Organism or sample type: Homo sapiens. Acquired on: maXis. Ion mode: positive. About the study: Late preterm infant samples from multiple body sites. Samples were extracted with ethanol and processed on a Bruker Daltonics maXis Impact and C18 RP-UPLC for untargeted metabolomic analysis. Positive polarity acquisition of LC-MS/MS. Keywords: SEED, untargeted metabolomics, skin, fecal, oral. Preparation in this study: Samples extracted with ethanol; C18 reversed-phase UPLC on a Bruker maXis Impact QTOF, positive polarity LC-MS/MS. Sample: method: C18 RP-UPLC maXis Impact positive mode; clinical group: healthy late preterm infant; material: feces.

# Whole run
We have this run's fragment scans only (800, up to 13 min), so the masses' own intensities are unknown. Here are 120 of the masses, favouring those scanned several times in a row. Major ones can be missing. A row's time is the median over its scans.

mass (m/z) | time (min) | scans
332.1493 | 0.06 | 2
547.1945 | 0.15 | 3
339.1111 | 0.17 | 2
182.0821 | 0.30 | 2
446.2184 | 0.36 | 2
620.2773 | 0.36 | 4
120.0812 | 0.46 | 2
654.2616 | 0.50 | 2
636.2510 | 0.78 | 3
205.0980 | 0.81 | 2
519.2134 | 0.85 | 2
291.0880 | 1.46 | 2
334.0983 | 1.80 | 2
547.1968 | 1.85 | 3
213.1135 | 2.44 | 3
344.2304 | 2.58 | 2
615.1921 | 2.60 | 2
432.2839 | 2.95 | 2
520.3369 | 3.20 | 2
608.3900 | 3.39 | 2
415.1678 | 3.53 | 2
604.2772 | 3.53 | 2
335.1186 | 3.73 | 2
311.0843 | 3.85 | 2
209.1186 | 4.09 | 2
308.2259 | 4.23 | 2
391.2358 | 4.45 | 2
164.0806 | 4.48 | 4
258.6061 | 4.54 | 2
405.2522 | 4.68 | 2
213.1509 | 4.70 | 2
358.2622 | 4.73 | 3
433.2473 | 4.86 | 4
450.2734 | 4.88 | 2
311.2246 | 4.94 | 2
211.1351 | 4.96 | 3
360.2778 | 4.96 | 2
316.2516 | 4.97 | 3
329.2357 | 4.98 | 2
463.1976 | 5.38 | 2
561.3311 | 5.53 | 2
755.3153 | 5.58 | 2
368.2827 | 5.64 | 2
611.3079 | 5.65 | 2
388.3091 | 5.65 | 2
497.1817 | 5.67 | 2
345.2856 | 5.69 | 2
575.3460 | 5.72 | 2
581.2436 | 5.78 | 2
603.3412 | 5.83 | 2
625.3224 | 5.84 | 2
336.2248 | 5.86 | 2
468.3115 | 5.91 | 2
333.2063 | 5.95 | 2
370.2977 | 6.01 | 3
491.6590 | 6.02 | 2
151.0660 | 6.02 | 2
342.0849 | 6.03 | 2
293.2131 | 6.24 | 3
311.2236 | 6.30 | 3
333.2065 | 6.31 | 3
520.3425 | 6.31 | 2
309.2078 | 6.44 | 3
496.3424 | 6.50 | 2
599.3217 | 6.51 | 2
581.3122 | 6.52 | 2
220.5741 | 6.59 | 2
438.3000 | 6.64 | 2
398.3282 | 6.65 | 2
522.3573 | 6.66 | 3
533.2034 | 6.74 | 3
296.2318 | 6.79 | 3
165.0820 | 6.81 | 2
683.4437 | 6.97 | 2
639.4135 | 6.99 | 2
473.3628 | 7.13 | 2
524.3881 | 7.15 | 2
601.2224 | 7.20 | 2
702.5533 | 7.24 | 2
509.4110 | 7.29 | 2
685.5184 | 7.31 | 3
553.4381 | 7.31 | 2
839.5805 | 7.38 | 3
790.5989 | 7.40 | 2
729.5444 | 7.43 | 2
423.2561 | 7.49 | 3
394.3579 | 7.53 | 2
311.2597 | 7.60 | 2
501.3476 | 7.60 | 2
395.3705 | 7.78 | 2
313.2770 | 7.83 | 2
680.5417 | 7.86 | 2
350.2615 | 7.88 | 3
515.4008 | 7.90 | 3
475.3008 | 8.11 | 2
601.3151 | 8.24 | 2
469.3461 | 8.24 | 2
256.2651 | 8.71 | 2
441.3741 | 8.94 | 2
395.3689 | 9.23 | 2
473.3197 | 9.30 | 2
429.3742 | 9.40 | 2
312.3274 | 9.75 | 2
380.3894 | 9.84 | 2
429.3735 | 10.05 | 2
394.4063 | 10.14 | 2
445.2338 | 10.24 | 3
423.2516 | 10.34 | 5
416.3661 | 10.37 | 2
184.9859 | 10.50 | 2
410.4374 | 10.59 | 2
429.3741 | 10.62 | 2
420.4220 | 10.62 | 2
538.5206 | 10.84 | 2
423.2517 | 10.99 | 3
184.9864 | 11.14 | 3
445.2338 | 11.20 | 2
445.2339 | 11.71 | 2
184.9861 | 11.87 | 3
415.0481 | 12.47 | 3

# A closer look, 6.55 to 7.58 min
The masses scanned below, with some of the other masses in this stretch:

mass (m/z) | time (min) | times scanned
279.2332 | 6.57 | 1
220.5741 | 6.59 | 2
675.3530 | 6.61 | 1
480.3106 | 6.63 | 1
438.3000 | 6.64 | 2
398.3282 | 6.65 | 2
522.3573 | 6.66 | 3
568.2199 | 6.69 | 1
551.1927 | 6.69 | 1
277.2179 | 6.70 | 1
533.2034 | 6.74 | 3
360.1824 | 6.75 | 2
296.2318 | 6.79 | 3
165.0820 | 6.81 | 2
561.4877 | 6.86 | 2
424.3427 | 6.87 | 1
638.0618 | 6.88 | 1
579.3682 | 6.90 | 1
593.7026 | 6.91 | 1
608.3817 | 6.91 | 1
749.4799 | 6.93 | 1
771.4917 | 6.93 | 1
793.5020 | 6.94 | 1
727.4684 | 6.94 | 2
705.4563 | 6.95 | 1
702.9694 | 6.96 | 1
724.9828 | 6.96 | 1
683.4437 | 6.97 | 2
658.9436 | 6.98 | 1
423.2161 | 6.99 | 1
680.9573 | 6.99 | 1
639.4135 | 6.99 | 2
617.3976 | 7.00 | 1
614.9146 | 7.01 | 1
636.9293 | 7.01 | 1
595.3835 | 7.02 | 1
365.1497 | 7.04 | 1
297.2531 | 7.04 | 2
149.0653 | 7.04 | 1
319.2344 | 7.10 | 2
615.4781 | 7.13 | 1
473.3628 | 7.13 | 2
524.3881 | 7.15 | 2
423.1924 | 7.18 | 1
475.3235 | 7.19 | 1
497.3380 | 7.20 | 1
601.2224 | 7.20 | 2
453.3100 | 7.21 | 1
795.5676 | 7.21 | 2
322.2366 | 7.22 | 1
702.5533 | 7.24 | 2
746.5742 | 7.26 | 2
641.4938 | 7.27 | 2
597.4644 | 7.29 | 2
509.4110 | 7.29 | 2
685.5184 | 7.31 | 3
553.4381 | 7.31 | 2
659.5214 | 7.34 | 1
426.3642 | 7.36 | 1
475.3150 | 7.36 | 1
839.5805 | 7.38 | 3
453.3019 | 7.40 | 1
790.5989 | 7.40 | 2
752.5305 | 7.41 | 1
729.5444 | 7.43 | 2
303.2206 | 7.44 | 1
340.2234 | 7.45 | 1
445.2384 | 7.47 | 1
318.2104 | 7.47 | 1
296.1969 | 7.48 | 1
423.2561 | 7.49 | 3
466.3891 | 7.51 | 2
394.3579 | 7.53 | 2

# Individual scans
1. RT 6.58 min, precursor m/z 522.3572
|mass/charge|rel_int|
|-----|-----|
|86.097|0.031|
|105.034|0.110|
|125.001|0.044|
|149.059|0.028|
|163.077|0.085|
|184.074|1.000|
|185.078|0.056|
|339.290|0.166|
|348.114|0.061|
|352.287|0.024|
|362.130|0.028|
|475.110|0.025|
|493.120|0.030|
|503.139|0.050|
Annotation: The ion is C26H53NO7P+. A better scan would help confirm this. (p = 0.97).
Peak assignments:
105.034: C7H5O+
125.001: C2H6O4P+
163.077: C10H11O2+
184.074: C5H15NO4P+
339.290: C21H39O3+ loss of C5H14NO4P

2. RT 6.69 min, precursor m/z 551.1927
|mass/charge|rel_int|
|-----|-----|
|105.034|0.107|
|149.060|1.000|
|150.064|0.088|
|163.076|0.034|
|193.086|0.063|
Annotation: The ion is C30H31O10+. A better scan would help confirm this. (p = 0.96).
Peak assignments:
105.034: C7H5O+
149.060: C9H9O2+
193.086: C11H13O3+

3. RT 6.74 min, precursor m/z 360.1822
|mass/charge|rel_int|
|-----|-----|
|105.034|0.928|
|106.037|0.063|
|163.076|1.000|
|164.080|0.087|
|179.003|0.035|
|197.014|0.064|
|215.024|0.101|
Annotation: [M+NH4]+ of C20H22O5; best candidate, uncertain: Di(propylene glycol) dibenzoate, CC(COCC(C)OC(=O)c1ccccc1)OC(=O)c1ccccc1. (p = 0.62). Likely class: Benzene and substituted derivatives.
Structure candidates for C20H22O5 [M+NH4]+, most likely first:
Di(propylene glycol) dibenzoate, CC(COCC(C)OC(=O)c1ccccc1)OC(=O)c1ccccc1: 62%
2-(2-benzoyloxypropoxy)propyl benzoate, CC(COC(=O)c1ccccc1)OCC(C)OC(=O)c1ccccc1: 14%
2-(1-benzoyloxypropan-2-yloxy)propyl benzoate, CC(COC(=O)c1ccccc1)OC(C)COC(=O)c1ccccc1: 6%
3-(3-benzoyloxypropoxy)propyl benzoate, O=C(OCCCOCCCOC(=O)c1ccccc1)c1ccccc1: 4%
not listed: 14%
Peak assignments:
105.034: C7H5O+
163.076: C10H11O2+ loss of C10H15NO3

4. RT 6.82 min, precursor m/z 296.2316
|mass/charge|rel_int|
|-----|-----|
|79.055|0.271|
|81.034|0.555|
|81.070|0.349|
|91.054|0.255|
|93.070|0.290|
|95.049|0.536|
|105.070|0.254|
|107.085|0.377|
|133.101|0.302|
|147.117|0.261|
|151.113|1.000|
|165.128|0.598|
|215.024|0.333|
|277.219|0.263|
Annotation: Tentatively the lipid FA 18:3;O (C18H30O3, [M+H]+). What was isolated is the M+1 isotope of that ion. (p = 0.63)

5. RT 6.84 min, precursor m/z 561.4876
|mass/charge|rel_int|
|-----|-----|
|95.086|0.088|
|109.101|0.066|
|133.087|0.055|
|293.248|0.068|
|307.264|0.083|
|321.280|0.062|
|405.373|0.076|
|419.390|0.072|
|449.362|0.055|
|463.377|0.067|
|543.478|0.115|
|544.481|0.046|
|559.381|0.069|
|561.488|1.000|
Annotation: The ion is C36H65O4+. A better scan would help confirm this. (p = 0.92).
Peak assignments:
95.086: C7H11+
109.101: C8H13+
293.248: C19H33O2+
307.264: C20H35O2+
321.280: C21H37O2+
405.373: C27H49O2+ loss of C9H16O2
419.390: C28H51O2+ loss of C8H14O2
449.362: C28H49O4+ loss of C8H16
463.377: C29H51O4+ loss of C7H14
543.478: C36H63O3+ loss of H2O
561.488: precursor

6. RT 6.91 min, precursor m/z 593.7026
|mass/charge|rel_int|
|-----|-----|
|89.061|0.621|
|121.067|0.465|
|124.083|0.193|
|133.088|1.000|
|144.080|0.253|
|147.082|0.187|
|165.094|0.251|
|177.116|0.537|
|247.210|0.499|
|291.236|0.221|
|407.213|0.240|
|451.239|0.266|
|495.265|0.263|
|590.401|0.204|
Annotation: Fragments with one fitting formula: 89.061 C4H9O2+. Commonly read as 89.061 (polyethylene glycol unit), though other structures fit.

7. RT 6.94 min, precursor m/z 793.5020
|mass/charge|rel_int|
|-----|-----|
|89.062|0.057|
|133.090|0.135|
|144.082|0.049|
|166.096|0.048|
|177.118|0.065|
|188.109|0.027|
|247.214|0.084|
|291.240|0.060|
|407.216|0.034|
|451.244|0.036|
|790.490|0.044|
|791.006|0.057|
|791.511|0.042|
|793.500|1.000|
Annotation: Fragments with one fitting formula: 144.082 C10H10N+.

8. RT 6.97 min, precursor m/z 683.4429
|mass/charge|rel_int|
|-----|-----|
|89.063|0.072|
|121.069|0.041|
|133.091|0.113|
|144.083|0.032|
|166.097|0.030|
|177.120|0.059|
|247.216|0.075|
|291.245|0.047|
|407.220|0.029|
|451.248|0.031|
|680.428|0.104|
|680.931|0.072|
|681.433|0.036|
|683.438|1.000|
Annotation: Best ion formula, uncertain: C35H64NaO11+. A better scan would help confirm this.

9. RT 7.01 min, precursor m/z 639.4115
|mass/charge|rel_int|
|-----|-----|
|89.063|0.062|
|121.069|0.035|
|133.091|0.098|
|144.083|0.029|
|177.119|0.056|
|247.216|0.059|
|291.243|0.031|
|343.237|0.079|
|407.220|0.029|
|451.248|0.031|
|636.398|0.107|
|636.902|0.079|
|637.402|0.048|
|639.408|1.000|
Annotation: Best ion formula, uncertain: C33H60NaO10+. A better scan would help confirm this.

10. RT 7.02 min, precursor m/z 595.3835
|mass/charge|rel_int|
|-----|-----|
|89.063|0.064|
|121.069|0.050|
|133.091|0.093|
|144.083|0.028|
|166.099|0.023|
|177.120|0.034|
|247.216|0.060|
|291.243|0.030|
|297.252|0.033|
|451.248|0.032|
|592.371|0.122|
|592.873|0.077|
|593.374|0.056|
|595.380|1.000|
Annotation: Best ion formula, uncertain: C31H56NaO9+. A better scan would help confirm this.

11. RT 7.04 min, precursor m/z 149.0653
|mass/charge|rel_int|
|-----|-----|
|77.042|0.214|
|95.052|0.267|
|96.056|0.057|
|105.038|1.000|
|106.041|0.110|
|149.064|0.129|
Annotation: Formula candidates: C6H13O2S+ 0.13.

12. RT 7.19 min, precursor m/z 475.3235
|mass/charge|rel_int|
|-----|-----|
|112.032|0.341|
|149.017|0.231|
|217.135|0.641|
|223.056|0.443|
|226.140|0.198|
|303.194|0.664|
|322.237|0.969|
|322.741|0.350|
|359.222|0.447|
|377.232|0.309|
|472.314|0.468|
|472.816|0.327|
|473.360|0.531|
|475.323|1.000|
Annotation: Best ion formula, uncertain: C27H43N2O5+. The call may need more than this one scan. (p = 0.54).
Peak assignments:
217.135: C13H17N2O+
303.194: C14H27N2O5+ loss of C13H16
322.237: C19H32NO3+ loss of C8H11NO2
359.222: C22H31O4+ loss of C5H12N2O
377.232: C22H33O5+ loss of C5H10N2

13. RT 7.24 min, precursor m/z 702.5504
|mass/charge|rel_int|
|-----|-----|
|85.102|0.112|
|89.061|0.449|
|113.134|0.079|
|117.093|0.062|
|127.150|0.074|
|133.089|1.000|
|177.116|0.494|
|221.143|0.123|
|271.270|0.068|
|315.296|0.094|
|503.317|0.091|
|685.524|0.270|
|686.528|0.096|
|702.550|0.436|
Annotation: Losses from the precursor: NH3 to 685.524. Fragments with one fitting formula: 113.134 C8H17+, 89.061 C4H9O2+, 85.102 C6H13+. Commonly read as 89.061 (polyethylene glycol unit), though other structures fit.

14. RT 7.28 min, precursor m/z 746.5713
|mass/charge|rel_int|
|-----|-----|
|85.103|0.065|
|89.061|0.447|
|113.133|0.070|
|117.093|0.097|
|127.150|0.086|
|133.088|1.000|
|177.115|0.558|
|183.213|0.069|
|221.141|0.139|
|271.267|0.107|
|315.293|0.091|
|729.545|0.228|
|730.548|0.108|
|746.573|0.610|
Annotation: Best ion formula, uncertain: C37H80NO13+. A better scan would help confirm this. (p = 0.85).
Peak assignments:
85.103: C6H13+
89.061: C4H9O2+
113.133: C8H17+
117.093: C6H13O2+
127.150: C9H19+
133.088: C6H13O3+
183.213: C13H27+
221.141: C10H21O5+
271.267: C17H35O2+
729.545: C37H77O13+ loss of NH3
746.573: precursor

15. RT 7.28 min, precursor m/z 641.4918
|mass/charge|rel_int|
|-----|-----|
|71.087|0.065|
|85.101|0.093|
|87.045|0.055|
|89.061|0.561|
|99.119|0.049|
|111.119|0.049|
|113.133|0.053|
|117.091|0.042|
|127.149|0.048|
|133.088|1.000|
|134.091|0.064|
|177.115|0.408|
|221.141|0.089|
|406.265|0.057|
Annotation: Tentatively C13-Alcohol-10-ethoxylate, CCCCCCCCCCCCCOCCOCCOCCOCCOCCOCCOCCOCCOCCOCCO or a related isomer (C33H68O11, [M+H]+). (p = 0.51).
Structure candidates for C33H68O11 [M+H]+, most likely first:
C13-Alcohol-10-ethoxylate, CCCCCCCCCCCCCOCCOCCOCCOCCOCCOCCOCCOCCOCCOCCO: 34%
CC(C)CCCCCCCCCCOCCOCCOCCOCCOCCOCCOCCOCCOCCOCCO: 3%
not listed: 63%
Peak assignments:
71.087: C5H11+
85.101: C6H13+
87.045: C4H7O2+
89.061: C4H9O2+
99.119: C7H15+
111.119: C8H15+
113.133: C8H17+
117.091: C6H13O2+
127.149: C9H19+
133.088: C6H13O3+
221.141: C10H21O5+

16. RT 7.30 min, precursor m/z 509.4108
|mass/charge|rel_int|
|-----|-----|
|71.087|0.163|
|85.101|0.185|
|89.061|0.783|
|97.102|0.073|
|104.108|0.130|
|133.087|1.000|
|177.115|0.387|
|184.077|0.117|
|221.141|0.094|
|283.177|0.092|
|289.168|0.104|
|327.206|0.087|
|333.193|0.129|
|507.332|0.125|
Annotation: Best ion formula, uncertain: C27H57O8+. (p = 0.52).
Structure candidates for C27H56O8 [M+H]+, most likely first:
CCCCCCCCCCCCCOCCOCCOCCOCCOCCOCCOCCO: 21%
CC(C)CCCCCCCCCCOCCOCCOCCOCCOCCOCCOCCO: 4%
not listed: 75%
Peak assignments:
71.087: C5H11+
85.101: C6H13+
97.102: C7H13+
283.177: C12H27O7+
327.206: C14H31O8+ loss of C13H26

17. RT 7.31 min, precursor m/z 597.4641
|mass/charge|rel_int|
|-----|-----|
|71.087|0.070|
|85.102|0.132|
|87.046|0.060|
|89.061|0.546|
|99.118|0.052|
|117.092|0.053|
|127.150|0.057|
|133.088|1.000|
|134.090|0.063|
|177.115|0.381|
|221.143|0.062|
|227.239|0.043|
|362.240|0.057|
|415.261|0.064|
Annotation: Ion C31H65O10+, likely [M+H]+ of C31H64O10; structure open. (p = 0.91). Likely class: Organooxygen compounds. A better scan would help confirm this.
Structure candidates for C31H64O10 [M+H]+, most likely first:
CCCCCCCCCCCCCOCCOCCOCCOCCOCCOCCOCCOCCOCCO: 23%
CC(C)CCCCCCCCCCOCCOCCOCCOCCOCCOCCOCCOCCOCCO: 4%
CCCCCCCCCCC(C)COCCOCCOCCOCCOCCOCCOCCOCCOCCO: 3%
not listed: 70%
Peak assignments:
71.087: C5H11+
85.102: C6H13+
87.046: C4H7O2+
89.061: C4H9O2+
99.118: C7H15+
117.092: C6H13O2+
127.150: C9H19+
133.088: C6H13O3+
227.239: C15H31O+

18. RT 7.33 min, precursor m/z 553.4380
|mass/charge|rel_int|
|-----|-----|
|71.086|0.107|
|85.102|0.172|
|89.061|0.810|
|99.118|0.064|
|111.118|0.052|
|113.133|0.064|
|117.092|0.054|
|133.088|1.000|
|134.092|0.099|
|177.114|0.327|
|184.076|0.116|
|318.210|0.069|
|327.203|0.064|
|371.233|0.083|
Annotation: Ion C29H61O9+, likely [M+H]+ of C29H60O9; structure open. A better scan would help confirm this. (p = 0.88).
Structure candidates for C29H60O9 [M+H]+, most likely first:
CCCCCCCCCCCCCOCCOCCOCCOCCOCCOCCOCCOCCO: 19%
not listed: 81%
Peak assignments:
71.086: C5H11+
85.102: C6H13+
89.061: C4H9O2+
99.118: C7H15+
111.118: C8H15+
113.133: C8H17+
117.092: C6H13O2+
133.088: C6H13O3+
177.114: C8H17O4+
327.203: C14H31O8+

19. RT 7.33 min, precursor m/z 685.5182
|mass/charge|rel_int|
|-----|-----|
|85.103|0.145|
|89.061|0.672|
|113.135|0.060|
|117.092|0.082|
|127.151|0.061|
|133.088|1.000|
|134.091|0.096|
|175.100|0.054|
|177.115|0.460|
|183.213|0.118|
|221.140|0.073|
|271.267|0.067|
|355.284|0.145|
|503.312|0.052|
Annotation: Ion C35H73O12+, likely [M+H]+ of C35H72O12; structure open. (p = 0.89).
Structure candidates for C35H72O12 [M+H]+, most likely first:
CCCCCCCCCCCCCOCCOCCOCCOCCOCCOCCOCCOCCOCCOCCOCCO: 42%
CC(C)CCCCCCCCCCOCCOCCOCCOCCOCCOCCOCCOCCOCCOCCOCCO: 5%
not listed: 53%
Peak assignments:
85.103: C6H13+
89.061: C4H9O2+
117.092: C6H13O2+
133.088: C6H13O3+
177.115: C8H17O4+
183.213: C13H27+
221.140: C10H21O5+
355.284: C21H39O4+
503.312: C22H47O12+ loss of C13H26

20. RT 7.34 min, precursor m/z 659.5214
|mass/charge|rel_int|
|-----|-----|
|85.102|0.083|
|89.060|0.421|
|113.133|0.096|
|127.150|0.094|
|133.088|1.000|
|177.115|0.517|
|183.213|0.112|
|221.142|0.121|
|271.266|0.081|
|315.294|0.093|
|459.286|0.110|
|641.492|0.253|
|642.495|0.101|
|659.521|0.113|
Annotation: Best ion formula, uncertain: C39H72NaO6+.
Peak assignments:
85.102: C6H13+
113.133: C8H17+
127.150: C9H19+
183.213: C13H27+
271.266: C17H35O2+
659.521: precursor

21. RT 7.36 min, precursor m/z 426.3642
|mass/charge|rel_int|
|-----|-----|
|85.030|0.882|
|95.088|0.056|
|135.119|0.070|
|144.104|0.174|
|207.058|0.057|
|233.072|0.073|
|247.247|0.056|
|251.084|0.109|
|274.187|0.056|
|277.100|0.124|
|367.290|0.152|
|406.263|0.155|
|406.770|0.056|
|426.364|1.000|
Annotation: The ion is C25H48NO4+. A better scan would help confirm this. (p = 0.94).
Peak assignments:
85.030: C4H5O2+
426.364: precursor

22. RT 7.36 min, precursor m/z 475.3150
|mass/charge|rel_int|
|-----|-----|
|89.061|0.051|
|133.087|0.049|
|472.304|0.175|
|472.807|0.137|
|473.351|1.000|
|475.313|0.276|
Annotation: Best ion formula, uncertain: C27H43N2O5+. The call may need more than this one scan. Some main peaks are unassigned, so the spectrum may be mixed.

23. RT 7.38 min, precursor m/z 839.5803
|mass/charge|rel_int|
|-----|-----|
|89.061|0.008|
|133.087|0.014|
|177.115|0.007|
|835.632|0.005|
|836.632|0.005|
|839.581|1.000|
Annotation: Best ion formula, uncertain: C41H84NaO15+. A better scan would help confirm this. (p = 0.70).
Structure candidates for C41H84O15 [M+Na]+, most likely first:
CCCCCCCCCCCCCOCCOCCOCCOCCOCCOCCOCCOCCOCCOCCOCCOCCOCCOCCO: 29%
CC(C)CCCCCCCCCCOCCOCCOCCOCCOCCOCCOCCOCCOCCOCCOCCOCCOCCOCCO: 3%
not listed: 68%
Peak assignments:
89.061: C4H9O2+
133.087: C6H13O3+
839.581: precursor

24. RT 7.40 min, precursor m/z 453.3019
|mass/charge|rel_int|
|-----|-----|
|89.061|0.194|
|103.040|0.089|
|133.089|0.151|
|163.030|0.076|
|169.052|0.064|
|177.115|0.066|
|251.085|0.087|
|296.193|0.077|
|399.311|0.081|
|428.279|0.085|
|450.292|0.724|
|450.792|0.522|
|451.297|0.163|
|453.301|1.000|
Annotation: Best ion formula, uncertain: C27H42NaO4+. This ion alone may not settle the call. Some main peaks are unassigned, so the spectrum may be mixed.

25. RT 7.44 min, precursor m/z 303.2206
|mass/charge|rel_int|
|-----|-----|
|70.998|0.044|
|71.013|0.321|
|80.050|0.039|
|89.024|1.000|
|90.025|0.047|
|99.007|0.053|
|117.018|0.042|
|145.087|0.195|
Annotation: [M+H]+ of C16H30O5; best candidate, uncertain: dibutyl 2-butoxybutanedioate, CCCCOC(=O)CC(OCCCC)C(=O)OCCCC. A better scan would help confirm this. (p = 0.51).
Structure candidates for C16H30O5 [M+H]+, most likely first:
dibutyl 2-butoxybutanedioate, CCCCOC(=O)CC(OCCCC)C(=O)OCCCC: 51%
bis(2-methylpropyl) 2-(2-methylpropoxy)butanedioate, CC(C)COC(=O)CC(OCC(C)C)C(=O)OCC(C)C: 8%
not listed: 41%
Peak assignments:
71.013: C3H3O2+
89.024: C3H5O3+
99.007: C4H3O3+
117.018: C4H5O4+ loss of C12H26O
145.087: C7H13O3+ loss of C9H18O2

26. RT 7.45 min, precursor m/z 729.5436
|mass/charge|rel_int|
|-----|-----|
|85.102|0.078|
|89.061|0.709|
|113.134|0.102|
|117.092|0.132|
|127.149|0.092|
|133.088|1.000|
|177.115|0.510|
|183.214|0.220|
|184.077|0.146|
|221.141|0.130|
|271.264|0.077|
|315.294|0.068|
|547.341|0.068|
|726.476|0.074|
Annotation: Best ion formula, uncertain: C37H77O13+. This ion alone may not settle the call. (p = 0.85).
Peak assignments:
85.102: C6H13+
89.061: C4H9O2+
113.134: C8H17+
117.092: C6H13O2+
127.149: C9H19+
133.088: C6H13O3+
221.141: C10H21O5+
271.264: C17H35O2+
315.294: C19H39O3+

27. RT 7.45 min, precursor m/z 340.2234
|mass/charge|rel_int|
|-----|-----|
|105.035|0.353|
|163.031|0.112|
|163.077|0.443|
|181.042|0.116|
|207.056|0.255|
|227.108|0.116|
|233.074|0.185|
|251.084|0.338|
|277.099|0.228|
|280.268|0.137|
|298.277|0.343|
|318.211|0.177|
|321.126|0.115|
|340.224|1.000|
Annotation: No confident match or formula.

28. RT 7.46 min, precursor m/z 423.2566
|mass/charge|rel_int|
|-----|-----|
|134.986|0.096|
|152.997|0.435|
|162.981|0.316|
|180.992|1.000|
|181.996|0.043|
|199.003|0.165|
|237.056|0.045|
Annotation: The ion is C20H40O7P+. A better scan would help confirm this. Some main peaks are unassigned, so the spectrum may be mixed.

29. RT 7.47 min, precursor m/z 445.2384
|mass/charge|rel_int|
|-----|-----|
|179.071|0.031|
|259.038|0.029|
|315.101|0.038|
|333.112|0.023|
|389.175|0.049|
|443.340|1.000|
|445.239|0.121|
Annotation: Best ion formula, uncertain: C20H39NaO7P+. This ion alone may not settle the call. Some main peaks are unassigned, so the spectrum may be mixed.

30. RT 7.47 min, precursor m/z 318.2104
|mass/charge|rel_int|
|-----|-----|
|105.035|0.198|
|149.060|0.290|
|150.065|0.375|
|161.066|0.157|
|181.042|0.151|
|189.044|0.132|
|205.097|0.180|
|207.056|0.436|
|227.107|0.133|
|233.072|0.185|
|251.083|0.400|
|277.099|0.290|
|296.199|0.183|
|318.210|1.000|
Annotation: No annotation.

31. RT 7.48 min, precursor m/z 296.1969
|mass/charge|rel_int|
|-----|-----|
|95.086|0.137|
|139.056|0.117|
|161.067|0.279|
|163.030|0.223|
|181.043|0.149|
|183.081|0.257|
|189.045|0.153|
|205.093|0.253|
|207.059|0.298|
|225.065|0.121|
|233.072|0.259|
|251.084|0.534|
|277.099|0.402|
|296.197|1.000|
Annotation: Fragments with one fitting formula: 95.086 C7H11+.

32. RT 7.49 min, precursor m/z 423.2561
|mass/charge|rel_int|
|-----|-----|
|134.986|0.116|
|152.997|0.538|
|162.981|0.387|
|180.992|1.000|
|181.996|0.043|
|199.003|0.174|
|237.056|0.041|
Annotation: The ion is C20H40O7P+. A better scan would help confirm this.

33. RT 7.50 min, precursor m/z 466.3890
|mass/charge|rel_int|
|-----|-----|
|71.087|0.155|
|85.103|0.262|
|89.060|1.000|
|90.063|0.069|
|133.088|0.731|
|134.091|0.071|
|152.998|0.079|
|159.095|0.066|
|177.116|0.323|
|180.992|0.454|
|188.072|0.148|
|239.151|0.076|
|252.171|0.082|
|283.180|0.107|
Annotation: Fragments with one fitting formula: 89.060 C4H9O2+, 85.103 C6H13+, 71.087 C5H11+. Commonly read as 89.060 (polyethylene glycol unit), though other structures fit.

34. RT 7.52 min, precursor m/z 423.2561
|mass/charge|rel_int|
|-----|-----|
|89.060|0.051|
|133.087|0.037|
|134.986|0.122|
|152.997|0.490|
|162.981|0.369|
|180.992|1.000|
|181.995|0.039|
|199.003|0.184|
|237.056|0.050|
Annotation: The ion is C20H40O7P+. A better scan would help confirm this.

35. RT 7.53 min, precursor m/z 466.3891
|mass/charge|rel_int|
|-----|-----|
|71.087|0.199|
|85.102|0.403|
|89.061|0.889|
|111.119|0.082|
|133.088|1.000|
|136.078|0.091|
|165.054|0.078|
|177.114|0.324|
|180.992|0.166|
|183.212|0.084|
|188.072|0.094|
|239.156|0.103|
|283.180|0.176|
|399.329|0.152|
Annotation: Fragments with one fitting formula: 89.061 C4H9O2+, 85.102 C6H13+, 71.087 C5H11+. Commonly read as 89.061 (polyethylene glycol unit), though other structures fit.

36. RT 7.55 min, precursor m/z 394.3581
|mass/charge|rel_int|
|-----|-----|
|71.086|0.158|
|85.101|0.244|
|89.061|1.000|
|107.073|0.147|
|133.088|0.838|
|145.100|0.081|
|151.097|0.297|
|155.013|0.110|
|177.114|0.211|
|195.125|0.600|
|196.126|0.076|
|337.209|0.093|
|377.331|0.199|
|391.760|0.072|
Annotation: Ion C21H48NO5+, likely [M+NH4]+ of C21H44O5; structure open. (p = 0.95).
Structure candidates for C21H44O5 [M+NH4]+, most likely first:
2-[2-[2-(2-tridecoxyethoxy)ethoxy]ethoxy]ethanol, CCCCCCCCCCCCCOCCOCCOCCOCCO: 13%
2-[2-[2-(2-tridecan-7-yloxyethoxy)ethoxy]ethoxy]ethanol, CCCCCCC(CCCCCC)OCCOCCOCCOCCO: 6%
CCCCCCCCCCCC(C)OCCOCCOCCOCCO (in silico): 4%
not listed: 77%
Peak assignments:
71.086: C5H11+
85.101: C6H13+
151.097: C6H15O4+
195.125: C8H19O5+ loss of C13H29N
377.331: C21H45O5+ loss of NH3

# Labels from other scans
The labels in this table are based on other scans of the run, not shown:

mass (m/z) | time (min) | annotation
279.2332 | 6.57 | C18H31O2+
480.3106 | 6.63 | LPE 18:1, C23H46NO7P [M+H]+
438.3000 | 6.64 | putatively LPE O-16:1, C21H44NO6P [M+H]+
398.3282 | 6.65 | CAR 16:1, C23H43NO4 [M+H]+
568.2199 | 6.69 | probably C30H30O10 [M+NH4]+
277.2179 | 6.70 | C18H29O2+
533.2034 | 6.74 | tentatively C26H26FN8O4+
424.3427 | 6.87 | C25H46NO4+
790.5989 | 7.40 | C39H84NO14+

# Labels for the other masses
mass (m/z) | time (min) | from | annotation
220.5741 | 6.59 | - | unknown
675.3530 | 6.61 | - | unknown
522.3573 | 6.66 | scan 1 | probably C26H53NO7P+
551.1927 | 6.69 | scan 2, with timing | probably [M+H]+ of the molecule that gives 568.2199 (C30H30O10)
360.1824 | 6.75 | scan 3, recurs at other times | tentatively Di(propylene glycol) dibenzoate, C20H22O5 [M+NH4]+, usually a lab contaminant (perhaps background, or a peak's tail)
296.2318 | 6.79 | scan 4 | perhaps an isotope peak of C18H31O3+
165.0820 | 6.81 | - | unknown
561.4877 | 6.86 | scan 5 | probably C36H65O4+
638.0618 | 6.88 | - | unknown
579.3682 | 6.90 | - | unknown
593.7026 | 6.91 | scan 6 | unknown
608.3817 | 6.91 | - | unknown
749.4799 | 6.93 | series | probably an ethoxylated polymer, one of a series with steps of C2H4O
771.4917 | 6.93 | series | probably an ethoxylated polymer, one of a series with steps of C2H4O
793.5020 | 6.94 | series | probably an ethoxylated polymer, one of a series with steps of C2H4O
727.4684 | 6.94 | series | probably an ethoxylated polymer, one of a series with steps of C2H4O
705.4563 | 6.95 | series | probably an ethoxylated polymer, one of a series with steps of C2H4O
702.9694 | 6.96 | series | probably an ethoxylated polymer, one of a series with steps of C2H4O
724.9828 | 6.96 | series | probably an ethoxylated polymer, one of a series with steps of C2H4O
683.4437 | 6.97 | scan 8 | tentatively C35H64NaO11+, in a PEG-type series, so probably a contaminant
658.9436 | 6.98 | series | probably an ethoxylated polymer, one of a series with steps of C2H4O
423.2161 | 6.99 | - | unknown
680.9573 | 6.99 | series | probably an ethoxylated polymer, one of a series with steps of C2H4O
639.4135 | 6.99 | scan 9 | tentatively C33H60NaO10+, in a PEG-type series, so probably a contaminant
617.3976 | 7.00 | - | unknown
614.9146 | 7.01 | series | probably an ethoxylated polymer, one of a series with steps of C2H4O
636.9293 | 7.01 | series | probably an ethoxylated polymer, one of a series with steps of C2H4O
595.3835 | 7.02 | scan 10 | tentatively C31H56NaO9+, in a PEG-type series, so probably a contaminant
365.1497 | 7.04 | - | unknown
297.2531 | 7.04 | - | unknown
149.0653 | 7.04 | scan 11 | unknown
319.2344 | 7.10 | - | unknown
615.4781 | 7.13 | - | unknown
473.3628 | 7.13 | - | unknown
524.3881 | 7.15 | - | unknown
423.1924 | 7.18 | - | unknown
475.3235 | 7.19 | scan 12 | tentatively C27H43N2O5+
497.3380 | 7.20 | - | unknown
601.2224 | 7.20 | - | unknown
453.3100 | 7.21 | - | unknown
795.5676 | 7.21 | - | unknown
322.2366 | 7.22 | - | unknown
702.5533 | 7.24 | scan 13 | unknown
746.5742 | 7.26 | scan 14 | tentatively C37H80NO13+
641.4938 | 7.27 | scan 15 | tentatively C13-Alcohol-10-ethoxylate or an isomer, C33H68O11 [M+H]+, usually a lab contaminant
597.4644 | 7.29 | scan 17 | probably C31H64O10 [M+H]+, in a PEG-type series, so probably a contaminant
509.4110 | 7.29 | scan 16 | tentatively C27H57O8+, in a PEG-type series, so probably a contaminant
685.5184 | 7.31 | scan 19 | probably C35H72O12 [M+H]+, in a PEG-type series, so probably a contaminant
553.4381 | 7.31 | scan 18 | probably C29H60O9 [M+H]+, in a PEG-type series, so probably a contaminant
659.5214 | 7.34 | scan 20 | tentatively C39H72NaO6+
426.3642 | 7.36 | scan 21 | probably C25H48NO4+
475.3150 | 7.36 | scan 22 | tentatively C27H43N2O5+ (the spectrum may be mixed)
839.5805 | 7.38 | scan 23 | tentatively C41H84NaO15+
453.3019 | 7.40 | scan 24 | tentatively C27H42NaO4+ (the spectrum may be mixed)
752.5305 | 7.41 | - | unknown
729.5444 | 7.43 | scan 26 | tentatively C37H77O13+, in a PEG-type series, so probably a contaminant
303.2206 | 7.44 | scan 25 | tentatively dibutyl 2-butoxybutanedioate, C16H30O5 [M+H]+, usually a lab contaminant
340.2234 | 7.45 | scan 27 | unknown
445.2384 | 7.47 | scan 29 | tentatively C20H39NaO7P+ (the spectrum may be mixed)
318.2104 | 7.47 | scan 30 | unknown
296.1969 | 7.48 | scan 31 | unknown
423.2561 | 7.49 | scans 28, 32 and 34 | probably C20H40O7P+ (the spectrum may be mixed)
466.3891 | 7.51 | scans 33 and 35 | unknown
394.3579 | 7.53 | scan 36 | probably C21H44O5 [M+NH4]+

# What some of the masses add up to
- At 6.69 min, 2 masses probably come from one molecule, C30H30O10: 568.2199 [M+NH4]+ and 551.1927 [M+H]+.